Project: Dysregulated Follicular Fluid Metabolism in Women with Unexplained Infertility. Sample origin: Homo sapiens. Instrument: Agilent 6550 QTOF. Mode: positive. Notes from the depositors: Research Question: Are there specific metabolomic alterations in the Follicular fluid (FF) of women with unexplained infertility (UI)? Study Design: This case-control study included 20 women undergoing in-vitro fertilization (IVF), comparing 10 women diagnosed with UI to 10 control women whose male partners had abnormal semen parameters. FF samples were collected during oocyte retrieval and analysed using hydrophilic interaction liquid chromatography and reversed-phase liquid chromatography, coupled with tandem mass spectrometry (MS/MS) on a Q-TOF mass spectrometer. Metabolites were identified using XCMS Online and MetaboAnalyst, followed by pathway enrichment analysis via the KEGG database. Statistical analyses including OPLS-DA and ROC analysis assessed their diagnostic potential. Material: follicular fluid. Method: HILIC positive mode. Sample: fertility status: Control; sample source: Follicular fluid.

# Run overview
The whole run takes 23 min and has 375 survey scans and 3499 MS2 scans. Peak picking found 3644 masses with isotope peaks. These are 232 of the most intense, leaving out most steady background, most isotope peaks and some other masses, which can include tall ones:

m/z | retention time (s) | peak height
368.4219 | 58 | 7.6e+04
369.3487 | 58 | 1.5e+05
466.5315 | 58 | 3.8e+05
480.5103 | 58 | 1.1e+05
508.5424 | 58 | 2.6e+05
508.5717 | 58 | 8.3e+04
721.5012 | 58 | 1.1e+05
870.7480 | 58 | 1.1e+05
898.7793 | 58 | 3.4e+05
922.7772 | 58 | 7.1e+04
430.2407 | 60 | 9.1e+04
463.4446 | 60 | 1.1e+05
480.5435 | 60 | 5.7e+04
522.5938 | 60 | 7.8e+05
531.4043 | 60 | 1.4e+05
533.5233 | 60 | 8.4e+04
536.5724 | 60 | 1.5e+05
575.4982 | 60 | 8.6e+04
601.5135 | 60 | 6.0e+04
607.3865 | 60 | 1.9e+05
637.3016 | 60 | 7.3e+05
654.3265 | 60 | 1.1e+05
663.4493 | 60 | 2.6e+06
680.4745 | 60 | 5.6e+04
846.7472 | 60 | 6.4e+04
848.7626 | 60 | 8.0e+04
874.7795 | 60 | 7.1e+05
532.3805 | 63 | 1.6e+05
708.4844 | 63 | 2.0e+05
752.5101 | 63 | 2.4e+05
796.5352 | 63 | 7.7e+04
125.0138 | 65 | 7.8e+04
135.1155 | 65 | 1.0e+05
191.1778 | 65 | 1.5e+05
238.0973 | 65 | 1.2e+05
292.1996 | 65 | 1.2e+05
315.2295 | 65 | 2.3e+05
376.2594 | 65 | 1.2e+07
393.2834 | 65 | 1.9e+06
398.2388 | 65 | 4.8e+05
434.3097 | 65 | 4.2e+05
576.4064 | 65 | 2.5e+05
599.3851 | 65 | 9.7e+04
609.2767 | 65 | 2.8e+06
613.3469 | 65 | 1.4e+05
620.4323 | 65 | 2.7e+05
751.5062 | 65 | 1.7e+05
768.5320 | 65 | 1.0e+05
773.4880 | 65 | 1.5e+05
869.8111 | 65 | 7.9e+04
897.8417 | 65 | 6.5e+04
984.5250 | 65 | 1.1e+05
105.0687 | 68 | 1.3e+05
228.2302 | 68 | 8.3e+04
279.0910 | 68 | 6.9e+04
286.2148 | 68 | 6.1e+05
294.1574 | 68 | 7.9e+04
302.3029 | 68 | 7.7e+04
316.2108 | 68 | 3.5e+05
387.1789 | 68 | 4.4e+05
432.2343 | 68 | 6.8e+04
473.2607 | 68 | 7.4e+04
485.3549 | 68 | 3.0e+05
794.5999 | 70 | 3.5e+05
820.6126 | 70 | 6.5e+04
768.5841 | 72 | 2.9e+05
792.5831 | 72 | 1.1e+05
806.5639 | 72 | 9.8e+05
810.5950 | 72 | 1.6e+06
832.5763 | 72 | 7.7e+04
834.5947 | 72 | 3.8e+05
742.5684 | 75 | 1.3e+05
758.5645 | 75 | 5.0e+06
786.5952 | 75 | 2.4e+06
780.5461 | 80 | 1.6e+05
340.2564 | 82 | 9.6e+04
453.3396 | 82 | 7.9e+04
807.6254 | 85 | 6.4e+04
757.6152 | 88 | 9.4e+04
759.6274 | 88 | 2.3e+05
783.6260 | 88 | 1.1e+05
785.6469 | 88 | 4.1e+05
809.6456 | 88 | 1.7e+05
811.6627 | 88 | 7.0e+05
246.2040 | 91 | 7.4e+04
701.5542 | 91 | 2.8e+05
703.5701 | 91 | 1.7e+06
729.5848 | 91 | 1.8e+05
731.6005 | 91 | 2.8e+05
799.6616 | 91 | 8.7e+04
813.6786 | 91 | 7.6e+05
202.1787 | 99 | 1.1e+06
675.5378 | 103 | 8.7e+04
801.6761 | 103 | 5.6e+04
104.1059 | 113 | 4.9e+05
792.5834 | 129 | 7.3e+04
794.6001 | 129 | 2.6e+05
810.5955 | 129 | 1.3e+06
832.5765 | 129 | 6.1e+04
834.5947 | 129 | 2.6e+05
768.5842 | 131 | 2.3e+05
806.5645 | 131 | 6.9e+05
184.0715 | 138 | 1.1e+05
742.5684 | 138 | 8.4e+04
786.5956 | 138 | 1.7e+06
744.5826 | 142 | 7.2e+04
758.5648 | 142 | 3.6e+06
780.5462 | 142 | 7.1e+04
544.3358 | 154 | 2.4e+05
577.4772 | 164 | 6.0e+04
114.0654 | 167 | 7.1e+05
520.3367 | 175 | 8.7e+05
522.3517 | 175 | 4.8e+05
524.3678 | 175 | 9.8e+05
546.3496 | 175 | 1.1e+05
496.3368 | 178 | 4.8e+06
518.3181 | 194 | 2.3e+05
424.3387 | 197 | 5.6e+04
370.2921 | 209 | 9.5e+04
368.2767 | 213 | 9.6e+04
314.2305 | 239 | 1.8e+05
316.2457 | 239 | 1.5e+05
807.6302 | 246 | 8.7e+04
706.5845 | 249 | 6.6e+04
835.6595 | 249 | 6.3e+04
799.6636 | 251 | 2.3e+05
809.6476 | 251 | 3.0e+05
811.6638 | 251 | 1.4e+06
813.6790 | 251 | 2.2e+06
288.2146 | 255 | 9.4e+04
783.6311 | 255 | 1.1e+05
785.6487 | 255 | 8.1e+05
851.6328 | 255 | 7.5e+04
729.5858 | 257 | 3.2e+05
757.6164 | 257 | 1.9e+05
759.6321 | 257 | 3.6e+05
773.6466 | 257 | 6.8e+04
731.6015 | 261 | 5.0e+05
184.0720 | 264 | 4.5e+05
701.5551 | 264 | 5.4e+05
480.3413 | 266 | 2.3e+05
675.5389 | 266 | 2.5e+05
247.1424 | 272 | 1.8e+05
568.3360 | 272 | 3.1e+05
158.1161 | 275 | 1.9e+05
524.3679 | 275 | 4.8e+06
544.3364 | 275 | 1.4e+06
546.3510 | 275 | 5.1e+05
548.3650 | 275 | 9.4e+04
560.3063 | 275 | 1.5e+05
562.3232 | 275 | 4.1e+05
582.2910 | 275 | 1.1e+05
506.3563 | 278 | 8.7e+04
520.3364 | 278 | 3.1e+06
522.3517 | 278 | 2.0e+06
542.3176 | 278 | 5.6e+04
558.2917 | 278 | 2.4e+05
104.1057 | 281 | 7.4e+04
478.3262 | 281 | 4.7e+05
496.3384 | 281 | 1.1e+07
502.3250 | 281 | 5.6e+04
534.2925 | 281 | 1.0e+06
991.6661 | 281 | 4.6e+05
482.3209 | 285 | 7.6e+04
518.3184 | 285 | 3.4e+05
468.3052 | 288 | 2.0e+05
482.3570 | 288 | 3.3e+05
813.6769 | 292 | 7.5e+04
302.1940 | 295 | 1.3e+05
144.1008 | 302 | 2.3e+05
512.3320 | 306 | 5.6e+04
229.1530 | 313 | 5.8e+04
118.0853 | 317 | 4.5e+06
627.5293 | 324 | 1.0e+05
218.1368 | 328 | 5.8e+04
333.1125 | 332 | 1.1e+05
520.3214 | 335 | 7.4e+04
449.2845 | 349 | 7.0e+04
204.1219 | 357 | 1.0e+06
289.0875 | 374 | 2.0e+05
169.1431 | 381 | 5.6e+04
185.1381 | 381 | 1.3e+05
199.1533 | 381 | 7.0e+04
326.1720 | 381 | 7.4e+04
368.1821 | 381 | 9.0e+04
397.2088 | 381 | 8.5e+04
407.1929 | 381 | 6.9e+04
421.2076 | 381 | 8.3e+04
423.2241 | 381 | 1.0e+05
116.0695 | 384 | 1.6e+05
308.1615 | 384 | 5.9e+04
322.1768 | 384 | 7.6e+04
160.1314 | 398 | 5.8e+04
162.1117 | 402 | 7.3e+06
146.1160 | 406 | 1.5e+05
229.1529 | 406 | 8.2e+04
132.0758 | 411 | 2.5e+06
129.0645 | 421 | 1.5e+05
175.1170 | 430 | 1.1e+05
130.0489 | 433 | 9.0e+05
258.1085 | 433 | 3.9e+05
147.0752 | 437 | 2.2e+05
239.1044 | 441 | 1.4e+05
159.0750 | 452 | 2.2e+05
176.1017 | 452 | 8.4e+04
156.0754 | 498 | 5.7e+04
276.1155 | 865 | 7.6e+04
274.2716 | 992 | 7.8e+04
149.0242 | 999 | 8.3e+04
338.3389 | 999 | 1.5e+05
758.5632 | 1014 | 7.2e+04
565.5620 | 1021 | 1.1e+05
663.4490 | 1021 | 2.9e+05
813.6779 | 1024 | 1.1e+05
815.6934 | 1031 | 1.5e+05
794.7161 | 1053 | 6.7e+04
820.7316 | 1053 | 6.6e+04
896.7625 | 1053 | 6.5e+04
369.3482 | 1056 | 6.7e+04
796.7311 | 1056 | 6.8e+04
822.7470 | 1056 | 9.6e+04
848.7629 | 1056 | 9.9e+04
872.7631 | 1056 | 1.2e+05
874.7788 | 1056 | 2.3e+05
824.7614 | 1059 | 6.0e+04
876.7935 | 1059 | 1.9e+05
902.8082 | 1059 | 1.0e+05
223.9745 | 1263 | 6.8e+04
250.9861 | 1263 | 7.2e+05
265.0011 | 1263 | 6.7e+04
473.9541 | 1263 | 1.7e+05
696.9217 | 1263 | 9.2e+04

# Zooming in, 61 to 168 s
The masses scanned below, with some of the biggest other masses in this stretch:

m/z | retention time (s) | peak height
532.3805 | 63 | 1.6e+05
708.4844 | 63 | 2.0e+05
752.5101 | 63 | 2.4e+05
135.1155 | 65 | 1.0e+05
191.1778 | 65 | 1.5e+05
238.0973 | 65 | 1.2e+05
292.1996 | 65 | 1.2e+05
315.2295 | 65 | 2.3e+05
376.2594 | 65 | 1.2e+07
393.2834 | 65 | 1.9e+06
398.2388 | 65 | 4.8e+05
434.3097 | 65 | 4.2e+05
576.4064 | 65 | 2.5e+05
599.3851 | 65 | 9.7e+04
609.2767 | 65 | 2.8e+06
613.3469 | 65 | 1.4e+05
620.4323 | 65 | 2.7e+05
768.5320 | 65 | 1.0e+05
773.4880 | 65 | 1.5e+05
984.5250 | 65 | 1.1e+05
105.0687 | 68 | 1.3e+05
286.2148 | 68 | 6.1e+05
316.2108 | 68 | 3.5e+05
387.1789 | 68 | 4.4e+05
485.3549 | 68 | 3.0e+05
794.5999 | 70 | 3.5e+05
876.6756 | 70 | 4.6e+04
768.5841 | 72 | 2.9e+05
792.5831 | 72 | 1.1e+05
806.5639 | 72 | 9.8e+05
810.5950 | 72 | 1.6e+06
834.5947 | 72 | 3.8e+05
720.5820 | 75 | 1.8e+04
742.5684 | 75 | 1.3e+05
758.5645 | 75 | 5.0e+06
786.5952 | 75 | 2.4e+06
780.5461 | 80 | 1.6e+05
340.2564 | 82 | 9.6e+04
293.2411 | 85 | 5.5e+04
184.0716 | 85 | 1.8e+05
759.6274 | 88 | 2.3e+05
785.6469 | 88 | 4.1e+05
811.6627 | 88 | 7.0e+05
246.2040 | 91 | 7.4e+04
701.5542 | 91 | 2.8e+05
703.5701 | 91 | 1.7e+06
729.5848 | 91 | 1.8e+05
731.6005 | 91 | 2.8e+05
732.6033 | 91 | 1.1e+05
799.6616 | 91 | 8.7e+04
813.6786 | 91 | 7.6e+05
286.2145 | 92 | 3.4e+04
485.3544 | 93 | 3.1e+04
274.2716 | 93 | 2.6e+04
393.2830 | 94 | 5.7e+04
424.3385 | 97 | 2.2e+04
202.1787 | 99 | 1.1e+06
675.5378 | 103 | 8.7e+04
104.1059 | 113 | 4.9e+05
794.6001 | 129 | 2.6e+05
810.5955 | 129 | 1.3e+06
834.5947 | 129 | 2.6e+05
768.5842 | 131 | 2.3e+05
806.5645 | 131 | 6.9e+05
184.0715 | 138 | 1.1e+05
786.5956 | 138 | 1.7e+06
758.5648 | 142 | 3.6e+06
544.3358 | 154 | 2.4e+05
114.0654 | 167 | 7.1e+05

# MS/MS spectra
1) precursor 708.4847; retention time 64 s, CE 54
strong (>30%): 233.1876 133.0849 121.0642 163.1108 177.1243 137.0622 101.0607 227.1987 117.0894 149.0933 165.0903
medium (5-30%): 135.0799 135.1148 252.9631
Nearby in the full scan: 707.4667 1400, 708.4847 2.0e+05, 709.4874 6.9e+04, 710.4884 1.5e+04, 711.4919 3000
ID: Fragments with one fitting formula: 133.0849 C6H13O3+, 117.0894 C6H13O2+.

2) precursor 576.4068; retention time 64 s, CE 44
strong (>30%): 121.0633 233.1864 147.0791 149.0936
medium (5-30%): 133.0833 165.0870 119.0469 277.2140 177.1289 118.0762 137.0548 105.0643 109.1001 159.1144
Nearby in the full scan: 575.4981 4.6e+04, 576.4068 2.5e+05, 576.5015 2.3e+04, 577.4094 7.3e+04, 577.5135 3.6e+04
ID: Fragments with one fitting formula: 121.0633 C8H9O+, 109.1001 C8H13+.

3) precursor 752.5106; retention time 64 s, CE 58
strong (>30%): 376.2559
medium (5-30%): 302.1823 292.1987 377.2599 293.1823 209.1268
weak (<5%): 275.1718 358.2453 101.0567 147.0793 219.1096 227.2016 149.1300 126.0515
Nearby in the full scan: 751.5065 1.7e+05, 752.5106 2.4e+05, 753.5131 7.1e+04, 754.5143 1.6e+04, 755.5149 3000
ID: Best ion formula, uncertain: C42H67N6O6+. The selected precursor is its M+1 isotope peak. Confidence 0.66.

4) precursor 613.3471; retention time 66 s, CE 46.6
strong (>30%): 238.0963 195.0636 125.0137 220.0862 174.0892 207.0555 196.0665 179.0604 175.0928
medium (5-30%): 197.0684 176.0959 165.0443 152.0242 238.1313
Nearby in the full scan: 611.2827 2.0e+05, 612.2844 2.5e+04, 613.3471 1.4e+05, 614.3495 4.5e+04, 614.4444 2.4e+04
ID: Fragments with one fitting formula: 174.0892 C11H12NO+.

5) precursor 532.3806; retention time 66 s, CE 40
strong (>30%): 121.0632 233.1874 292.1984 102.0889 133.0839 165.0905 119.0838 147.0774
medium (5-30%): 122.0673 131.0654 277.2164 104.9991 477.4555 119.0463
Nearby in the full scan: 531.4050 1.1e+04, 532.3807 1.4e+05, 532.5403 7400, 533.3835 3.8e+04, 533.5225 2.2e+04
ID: Fragments with one fitting formula: 121.0632 C8H9O+, 119.0838 C9H11+.

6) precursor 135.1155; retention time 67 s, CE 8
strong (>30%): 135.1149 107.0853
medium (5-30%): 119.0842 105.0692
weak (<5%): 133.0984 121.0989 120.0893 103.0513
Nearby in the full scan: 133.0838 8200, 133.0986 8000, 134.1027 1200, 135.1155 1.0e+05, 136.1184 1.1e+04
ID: Composition C10H15+; not identified further. May be an in-source fragment. Confidence 0.97.
Annotated peaks: 105.0692 C8H9+ (loss of C2H6); 107.0853 C8H11+ (loss of C2H4); 119.0842 C9H11+ (loss of CH4); 121.0989 C9H13+ (loss of CH2); 135.1149 precursor

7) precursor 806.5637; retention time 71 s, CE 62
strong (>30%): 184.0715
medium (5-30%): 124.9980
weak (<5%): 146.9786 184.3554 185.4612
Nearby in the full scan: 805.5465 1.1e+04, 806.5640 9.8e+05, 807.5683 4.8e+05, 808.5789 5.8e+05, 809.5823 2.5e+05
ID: Likely formula C46H80NO8P ([M+H]+, ion C46H81NO8P+). Confidence 0.94. Likely class: Glycerophospholipids.
Annotated peaks: 124.9980 C2H6O4P+; 184.0715 C5H15NO4P+

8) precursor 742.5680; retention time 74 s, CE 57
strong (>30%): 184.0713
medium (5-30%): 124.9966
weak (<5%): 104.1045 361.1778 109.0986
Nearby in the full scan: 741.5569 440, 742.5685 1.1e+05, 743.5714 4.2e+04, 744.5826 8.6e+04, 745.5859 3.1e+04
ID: Best ion formula, uncertain: C40H82NNaO7P+. Another ion of the same compound would help confirm this. Confidence 0.79.

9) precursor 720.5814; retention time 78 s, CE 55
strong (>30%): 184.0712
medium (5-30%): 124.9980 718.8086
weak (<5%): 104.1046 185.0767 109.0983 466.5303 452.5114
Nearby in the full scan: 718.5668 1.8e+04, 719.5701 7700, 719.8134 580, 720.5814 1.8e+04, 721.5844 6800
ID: [M+H]+ of PC O-32:0, C40H82NO7P (rule-based lipid annotation).
Annotated peaks: 124.9980 C2H6O4P+; 184.0712 C5H15NO4P+

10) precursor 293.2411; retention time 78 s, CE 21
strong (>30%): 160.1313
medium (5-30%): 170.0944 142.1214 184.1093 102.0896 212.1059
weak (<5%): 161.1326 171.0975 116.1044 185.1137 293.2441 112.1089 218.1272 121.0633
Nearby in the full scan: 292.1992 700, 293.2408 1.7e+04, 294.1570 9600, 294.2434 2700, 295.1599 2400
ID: Tentatively Edetol, CC(O)CN(CCN(CC(C)O)CC(C)O)CC(C)O (C14H32N2O4, [M+H]+). The call may need more than this one scan. Confidence 0.63.
Candidates for C14H32N2O4 [M+H]+, with the chance of each: Edetol, CC(O)CN(CCN(CC(C)O)CC(C)O)CC(C)O 63%; other 37%
Annotated peaks: 102.0896 C5H12NO+ (loss of C9H21NO3); 142.1214 C8H16NO+; 160.1313 C8H18NO2+ (loss of C6H15NO2)

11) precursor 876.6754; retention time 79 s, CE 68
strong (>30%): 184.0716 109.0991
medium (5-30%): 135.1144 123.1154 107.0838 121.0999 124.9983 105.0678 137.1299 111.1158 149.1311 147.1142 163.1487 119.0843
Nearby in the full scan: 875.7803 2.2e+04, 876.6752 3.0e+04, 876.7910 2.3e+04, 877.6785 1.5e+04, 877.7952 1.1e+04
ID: ether phosphatidylcholine; PC O-44:6; C52H94NO7P; [M+H]+.
Annotated peaks: 107.0838 C8H11+; 109.0991 C8H13+; 111.1158 C8H15+; 119.0843 C9H11+; 121.0999 C9H13+; 123.1154 C9H15+; 124.9983 C2H6O4P+; 149.1311 C11H17+; 184.0716 C5H15NO4P+

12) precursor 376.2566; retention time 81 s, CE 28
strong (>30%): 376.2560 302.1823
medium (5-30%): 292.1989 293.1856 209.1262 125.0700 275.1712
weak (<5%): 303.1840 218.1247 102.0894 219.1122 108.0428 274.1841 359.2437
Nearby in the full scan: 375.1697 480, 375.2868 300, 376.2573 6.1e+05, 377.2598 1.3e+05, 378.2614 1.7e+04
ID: [M+H]+ of C21H33N3O3; a weak lead is CC(C)(C)C(=O)Nc1cc(NC(=O)C(C)(C)C)cc(NC(=O)C(C)(C)C)c1 or something close to it. Confidence 0.52. Likely class: Benzene and substituted derivatives.
Candidates for C21H33N3O3 [M+H]+, with the chance of each: CC(C)(C)C(=O)Nc1cc(NC(=O)C(C)(C)C)cc(NC(=O)C(C)(C)C)c1 40%; other 60%
Annotated peaks: 102.0894 C5H12NO+; 108.0428 C6H6NO+; 125.0700 C6H9N2O+; 209.1262 C11H17N2O2+ (loss of C10H17NO); 292.1989 C16H26N3O2+ (loss of C5H8O); 293.1856 C19H23N3+•; 302.1823 C17H24N3O2+ (loss of C4H10O); 376.2560 precursor

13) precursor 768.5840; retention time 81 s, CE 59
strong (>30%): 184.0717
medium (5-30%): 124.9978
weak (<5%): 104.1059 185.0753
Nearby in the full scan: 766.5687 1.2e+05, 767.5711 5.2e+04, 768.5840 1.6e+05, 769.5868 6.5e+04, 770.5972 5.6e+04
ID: Lipid PC O-36:4 (C44H82NO7P, [M+H]+); chains and positions are not fixed. Confidence 0.93.
Annotated peaks: 124.9978 C2H6O4P+; 184.0717 C5H15NO4P+

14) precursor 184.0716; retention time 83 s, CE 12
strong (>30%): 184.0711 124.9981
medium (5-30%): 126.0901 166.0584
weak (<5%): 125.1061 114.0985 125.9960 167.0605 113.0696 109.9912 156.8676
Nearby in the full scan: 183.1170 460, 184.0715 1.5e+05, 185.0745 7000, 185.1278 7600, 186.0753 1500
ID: Composition C5H15NO4P+; not identified further. Confidence 0.91. Likely class: Organic phosphoric acids and derivatives. A better scan would help confirm this.
Annotated peaks: 124.9981 C2H6O4P+ (loss of C3H9N); 184.0711 precursor

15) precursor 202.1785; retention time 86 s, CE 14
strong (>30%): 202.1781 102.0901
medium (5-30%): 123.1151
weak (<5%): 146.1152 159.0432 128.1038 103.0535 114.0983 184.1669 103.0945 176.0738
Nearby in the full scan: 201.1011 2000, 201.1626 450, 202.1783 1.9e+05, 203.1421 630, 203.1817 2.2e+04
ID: [M+H]+ of C11H23NO2, probably 4-Hydroxy-1-(2-hydroxyethyl)-2,2,6,6-tetramethylpiperidine, CC1(C)CC(O)CC(C)(C)N1CCO. Confidence 0.71. Likely class: Piperidines.
Candidates for C11H23NO2 [M+H]+, with the chance of each: 4-Hydroxy-1-(2-hydroxyethyl)-2,2,6,6-tetramethylpiperidine, CC1(C)CC(O)CC(C)(C)N1CCO 71%; 1-(2-hydroxyethyl)-2,2,5,6-tetramethylpiperidin-4-ol, CC1C(O)CC(C)(C)N(CCO)C1C 3%; other 26%
Annotated peaks: 102.0901 C5H12NO+ (loss of C6H12O); 123.1151 C9H15+; 202.1781 precursor

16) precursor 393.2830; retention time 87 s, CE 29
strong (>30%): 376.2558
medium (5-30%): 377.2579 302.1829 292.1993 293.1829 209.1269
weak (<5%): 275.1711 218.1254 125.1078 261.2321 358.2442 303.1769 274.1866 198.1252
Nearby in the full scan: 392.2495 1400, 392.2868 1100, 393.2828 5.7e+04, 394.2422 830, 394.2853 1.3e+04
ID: [M+NH4]+ of C21H33N3O3; a weak lead is CC(C)(C)C(=O)Nc1cc(NC(=O)C(C)(C)C)cc(NC(=O)C(C)(C)C)c1 or something close to it. Confidence 0.52. Likely class: Benzene and substituted derivatives.
Candidates for C21H33N3O3 [M+NH4]+, with the chance of each: CC(C)(C)C(=O)Nc1cc(NC(=O)C(C)(C)C)cc(NC(=O)C(C)(C)C)c1 38%; N-[3,5-bis(2-methylbutanoylamino)phenyl]-2-methylbutanamide, CCC(C)C(=O)Nc1cc(NC(=O)C(C)CC)cc(NC(=O)C(C)CC)c1 5%; other 57%
Annotated peaks: 209.1269 C11H17N2O2+ (loss of C10H20N2O); 292.1993 C16H26N3O2+ (loss of C5H11NO); 293.1829 C16H25N2O3+ (loss of C5H12N2); 376.2558 C21H34N3O3+ (loss of NH3)

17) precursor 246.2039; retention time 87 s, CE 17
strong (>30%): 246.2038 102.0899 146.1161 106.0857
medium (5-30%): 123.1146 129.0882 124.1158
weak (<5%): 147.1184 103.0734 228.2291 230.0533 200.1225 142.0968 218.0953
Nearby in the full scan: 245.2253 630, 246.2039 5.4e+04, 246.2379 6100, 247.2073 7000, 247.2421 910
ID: Fragments with one fitting formula: 146.1161 C7H16NO2+, 102.0899 C5H12NO+.

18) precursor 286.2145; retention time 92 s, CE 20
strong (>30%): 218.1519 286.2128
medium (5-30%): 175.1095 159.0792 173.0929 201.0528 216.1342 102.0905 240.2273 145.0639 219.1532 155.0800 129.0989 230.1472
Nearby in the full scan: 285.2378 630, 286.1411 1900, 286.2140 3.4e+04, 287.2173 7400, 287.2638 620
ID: Formula candidates: C19H28NO+ 0.82. The first would be C19H27NO as [M+H]+. Under C19H28NO+: peaks explained: 218.1519 C14H20NO+, 175.1095 C12H15O+, 159.0792 C11H11O+, 145.0639 C10H9O+, 102.0905 C5H12NO+. Neutral losses: C5H8 to 218.1519.

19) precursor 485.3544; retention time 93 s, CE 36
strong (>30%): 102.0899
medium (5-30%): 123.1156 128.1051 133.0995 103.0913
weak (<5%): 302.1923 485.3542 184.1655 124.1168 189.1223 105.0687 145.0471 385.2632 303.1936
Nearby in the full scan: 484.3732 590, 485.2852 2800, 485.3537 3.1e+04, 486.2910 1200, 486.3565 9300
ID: [M+H]+ of C26H48N2O6; a weak lead is CC1(C)CC(OC(=O)CCC(=O)OC2CC(C)(C)N(CCO)C(C)(C)C2)CC(C)(C)N1CCO or something close to it. Confidence 0.52. Likely class: Piperidines.
Candidates for C26H48N2O6 [M+H]+, with the chance of each: CC1(C)CC(OC(=O)CCC(=O)OC2CC(C)(C)N(CCO)C(C)(C)C2)CC(C)(C)N1CCO 41%; CCON1C(C)(C)CC(OC(=O)CCC(=O)OC2CC(C)(C)N(OCC)C(C)(C)C2)CC1(C)C 4%; other 55%
Annotated peaks: 102.0899 C5H12NO+; 123.1156 C9H15+; 128.1051 C7H14NO+; 133.0995 C10H13+; 302.1923 C15H28NO5+ (loss of C11H21NO); 485.3542 precursor

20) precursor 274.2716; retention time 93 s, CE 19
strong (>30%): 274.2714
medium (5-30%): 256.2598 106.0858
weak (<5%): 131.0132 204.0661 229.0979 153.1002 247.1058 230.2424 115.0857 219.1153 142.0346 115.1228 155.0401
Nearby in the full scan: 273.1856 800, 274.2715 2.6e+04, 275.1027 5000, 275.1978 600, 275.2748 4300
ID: Best ion formula, uncertain: C16H36NO2+.

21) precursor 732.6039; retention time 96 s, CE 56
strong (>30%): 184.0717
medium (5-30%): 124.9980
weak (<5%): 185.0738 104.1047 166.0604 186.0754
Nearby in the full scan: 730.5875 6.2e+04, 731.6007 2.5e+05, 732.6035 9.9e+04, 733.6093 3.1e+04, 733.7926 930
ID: Composition C41H84N2O6P+; not identified further. Confidence 0.98. Likely class: Sphingolipids. The selected precursor is its M+1 isotope peak.

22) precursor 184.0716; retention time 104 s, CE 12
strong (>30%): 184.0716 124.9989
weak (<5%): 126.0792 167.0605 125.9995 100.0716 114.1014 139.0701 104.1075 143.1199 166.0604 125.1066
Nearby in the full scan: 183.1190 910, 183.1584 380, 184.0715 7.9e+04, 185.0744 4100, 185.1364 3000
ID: Composition C5H15NO4P+; not identified further. A better scan would help confirm this. Confidence 0.98.
Annotated peaks: 124.9989 C2H6O4P+ (loss of C3H9N); 184.0716 precursor

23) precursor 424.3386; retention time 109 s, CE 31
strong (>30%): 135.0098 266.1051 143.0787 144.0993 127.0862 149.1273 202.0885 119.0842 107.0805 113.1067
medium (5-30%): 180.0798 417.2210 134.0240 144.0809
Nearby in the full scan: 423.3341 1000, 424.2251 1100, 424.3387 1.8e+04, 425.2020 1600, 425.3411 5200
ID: Fragments with one fitting formula: 149.1273 C6H17N2O2+, 119.0842 C9H11+, 107.0805 C3H11N2O2+.

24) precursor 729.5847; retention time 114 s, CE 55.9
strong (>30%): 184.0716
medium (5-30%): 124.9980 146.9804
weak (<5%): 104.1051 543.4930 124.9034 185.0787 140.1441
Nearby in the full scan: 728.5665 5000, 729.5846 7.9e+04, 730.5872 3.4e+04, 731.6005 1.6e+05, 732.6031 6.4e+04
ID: Likely formula C41H81N2O6P ([M+H]+, ion C41H82N2O6P+). Confidence 0.99. Likely class: Sphingolipids.
Annotated peaks: 124.9980 C2H6O4P+; 184.0716 C5H15NO4P+

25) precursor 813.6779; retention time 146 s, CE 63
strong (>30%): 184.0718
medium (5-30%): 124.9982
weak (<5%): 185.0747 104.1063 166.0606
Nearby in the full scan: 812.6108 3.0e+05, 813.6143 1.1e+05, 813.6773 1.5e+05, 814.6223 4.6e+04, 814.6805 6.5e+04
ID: Lipid: SM 42:2;O2 (C47H93N2O6P, [M+H]+).
Annotated peaks: 124.9982 C2H6O4P+; 184.0718 C5H15NO4P+

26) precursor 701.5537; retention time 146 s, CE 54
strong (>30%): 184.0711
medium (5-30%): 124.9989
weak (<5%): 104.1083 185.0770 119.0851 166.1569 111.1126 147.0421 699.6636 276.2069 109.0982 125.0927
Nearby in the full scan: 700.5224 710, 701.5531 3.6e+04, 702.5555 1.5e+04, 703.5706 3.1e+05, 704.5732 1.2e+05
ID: Fragments are those of a sphingomyelin. Mass fits SM 34:2;O2, C39H77N2O6P, as [M+H]+.
Annotated peaks: 124.9989 C2H6O4P+; 184.0711 C5H15NO4P+

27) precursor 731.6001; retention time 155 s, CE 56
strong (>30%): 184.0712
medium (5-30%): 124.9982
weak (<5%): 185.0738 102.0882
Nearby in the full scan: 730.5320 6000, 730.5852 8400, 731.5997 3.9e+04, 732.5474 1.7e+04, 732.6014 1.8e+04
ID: Composition C41H84N2O6P+; not identified further. Confidence 1.00. Likely class: Sphingolipids.
Annotated peaks: 124.9982 C2H6O4P+; 184.0712 C5H15NO4P+

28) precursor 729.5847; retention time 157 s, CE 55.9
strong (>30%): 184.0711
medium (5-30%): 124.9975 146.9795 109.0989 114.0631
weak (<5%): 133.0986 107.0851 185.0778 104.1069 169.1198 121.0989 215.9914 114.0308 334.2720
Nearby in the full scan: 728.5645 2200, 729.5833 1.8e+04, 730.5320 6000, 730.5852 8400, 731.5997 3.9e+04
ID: Likely formula C41H81N2O6P ([M+H]+, ion C41H82N2O6P+). Confidence 0.96. Likely class: Sphingolipids.
Annotated peaks: 124.9975 C4HN2O3+; 184.0711 C5H15NO4P+

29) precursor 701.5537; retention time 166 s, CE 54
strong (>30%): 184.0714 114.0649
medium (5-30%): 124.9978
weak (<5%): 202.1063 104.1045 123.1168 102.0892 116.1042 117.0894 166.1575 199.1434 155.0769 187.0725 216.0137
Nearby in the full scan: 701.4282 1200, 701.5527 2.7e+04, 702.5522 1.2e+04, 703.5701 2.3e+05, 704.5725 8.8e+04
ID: sphingomyelin; SM 34:2;O2; C39H77N2O6P; [M+H]+.
Annotated peaks: 184.0714 C5H15NO4P+

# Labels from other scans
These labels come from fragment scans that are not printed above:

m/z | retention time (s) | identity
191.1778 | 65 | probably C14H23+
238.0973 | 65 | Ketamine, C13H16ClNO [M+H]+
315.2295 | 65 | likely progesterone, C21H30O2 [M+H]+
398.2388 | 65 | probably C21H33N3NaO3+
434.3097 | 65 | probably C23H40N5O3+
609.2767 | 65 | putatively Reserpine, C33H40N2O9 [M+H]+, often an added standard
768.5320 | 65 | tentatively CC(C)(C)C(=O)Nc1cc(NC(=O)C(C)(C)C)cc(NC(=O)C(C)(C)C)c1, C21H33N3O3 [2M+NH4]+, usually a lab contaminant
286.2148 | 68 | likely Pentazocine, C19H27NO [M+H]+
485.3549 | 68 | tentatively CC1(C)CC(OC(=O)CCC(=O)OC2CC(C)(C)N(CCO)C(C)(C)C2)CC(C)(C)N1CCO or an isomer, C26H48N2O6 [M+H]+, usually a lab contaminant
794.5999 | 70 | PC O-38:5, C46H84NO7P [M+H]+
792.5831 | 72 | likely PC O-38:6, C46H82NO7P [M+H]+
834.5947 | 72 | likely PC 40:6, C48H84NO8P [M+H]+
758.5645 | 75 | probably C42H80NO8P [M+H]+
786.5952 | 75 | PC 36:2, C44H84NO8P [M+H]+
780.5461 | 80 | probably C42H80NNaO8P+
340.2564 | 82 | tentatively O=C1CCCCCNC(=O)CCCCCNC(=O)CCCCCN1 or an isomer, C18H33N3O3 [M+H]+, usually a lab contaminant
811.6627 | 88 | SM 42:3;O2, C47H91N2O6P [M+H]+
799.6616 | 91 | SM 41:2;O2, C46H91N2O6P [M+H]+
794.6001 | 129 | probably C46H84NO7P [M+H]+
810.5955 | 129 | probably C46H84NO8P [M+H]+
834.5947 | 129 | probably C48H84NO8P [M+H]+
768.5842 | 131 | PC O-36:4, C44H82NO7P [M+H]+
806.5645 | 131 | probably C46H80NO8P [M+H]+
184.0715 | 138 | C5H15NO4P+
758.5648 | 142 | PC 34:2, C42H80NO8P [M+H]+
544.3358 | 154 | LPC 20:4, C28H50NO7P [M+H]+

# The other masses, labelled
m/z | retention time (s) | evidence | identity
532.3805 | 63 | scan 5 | unassigned
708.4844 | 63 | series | probably a PEG-type polymer or detergent, in a series with steps of C2H4O
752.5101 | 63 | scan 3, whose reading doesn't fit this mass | probably a PEG-type polymer or detergent, in a series with steps of C2H4O
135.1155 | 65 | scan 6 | probably C10H15+
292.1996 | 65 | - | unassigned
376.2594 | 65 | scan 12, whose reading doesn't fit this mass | unassigned
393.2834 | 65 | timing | probably [M+NH4]+ of the molecule that gives 768.5320 (C21H33N3O3), usually a lab contaminant
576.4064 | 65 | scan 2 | unassigned
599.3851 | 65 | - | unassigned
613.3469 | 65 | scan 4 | unassigned
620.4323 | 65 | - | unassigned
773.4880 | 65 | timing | probably [2M+Na]+ of the molecule that gives 768.5320 (C21H33N3O3), usually a lab contaminant
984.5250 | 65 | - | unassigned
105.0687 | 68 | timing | probably an in-source fragment of the molecule that gives 135.1155 (C10H15+)
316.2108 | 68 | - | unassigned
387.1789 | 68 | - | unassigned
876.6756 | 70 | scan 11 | PC O-44:6, C52H94NO7P [M+H]+
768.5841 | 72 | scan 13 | PC O-36:4, C44H82NO7P [M+H]+
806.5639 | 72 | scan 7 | probably C46H80NO8P [M+H]+
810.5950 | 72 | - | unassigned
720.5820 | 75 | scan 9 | PC O-32:0, C40H82NO7P [M+H]+
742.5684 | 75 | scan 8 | tentatively C40H82NNaO7P+
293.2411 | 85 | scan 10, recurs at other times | tentatively Edetol, C14H32N2O4 [M+H]+, usually a lab contaminant (perhaps background, or a peak's tail)
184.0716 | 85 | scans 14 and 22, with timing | C5H15NO4P+, probably an in-source fragment of the molecule that gives 701.5542 (SM 34:2;O2)
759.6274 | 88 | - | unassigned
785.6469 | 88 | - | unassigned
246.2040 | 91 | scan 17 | unassigned
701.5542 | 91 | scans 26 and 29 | SM 34:2;O2, C39H77N2O6P [M+H]+
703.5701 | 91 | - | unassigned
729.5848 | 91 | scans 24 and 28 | probably C41H81N2O6P [M+H]+
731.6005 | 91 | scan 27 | C41H84N2O6P+
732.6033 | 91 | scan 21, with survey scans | probably an isotope peak of 731.6005
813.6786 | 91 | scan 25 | SM 42:2;O2, C47H93N2O6P [M+H]+
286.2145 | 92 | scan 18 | unassigned
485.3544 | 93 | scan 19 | tentatively CC1(C)CC(OC(=O)CCC(=O)OC2CC(C)(C)N(CCO)C(C)(C)C2)CC(C)(C)N1CCO or an isomer, C26H48N2O6 [M+H]+, usually a lab contaminant
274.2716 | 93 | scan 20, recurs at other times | tentatively C16H36NO2+ (perhaps background, or a peak's tail)
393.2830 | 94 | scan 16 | tentatively CC(C)(C)C(=O)Nc1cc(NC(=O)C(C)(C)C)cc(NC(=O)C(C)(C)C)c1 or an isomer, C21H33N3O3 [M+NH4]+, usually a lab contaminant
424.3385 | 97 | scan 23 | unassigned
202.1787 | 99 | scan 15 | likely 4-Hydroxy-1-(2-hydroxyethyl)-2,2,6,6-tetramethylpiperidine, C11H23NO2 [M+H]+, usually a lab contaminant
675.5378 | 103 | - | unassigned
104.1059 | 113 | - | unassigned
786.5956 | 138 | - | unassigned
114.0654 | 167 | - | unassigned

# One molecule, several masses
- At 65 s, 3 masses probably come from one molecule, tentatively CC(C)(C)C(=O)Nc1cc(NC(=O)C(C)(C)C)cc(NC(=O)C(C)(C)C)c1 (C21H33N3O3), usually a lab contaminant: 768.5320 [2M+NH4]+, 393.2834 [M+NH4]+ and 773.4880 [2M+Na]+.
- At 91 s, 2 masses probably come from one molecule, SM 34:2;O2 (C39H77N2O6P): 701.5542 [M+H]+ and 184.0716 fragment.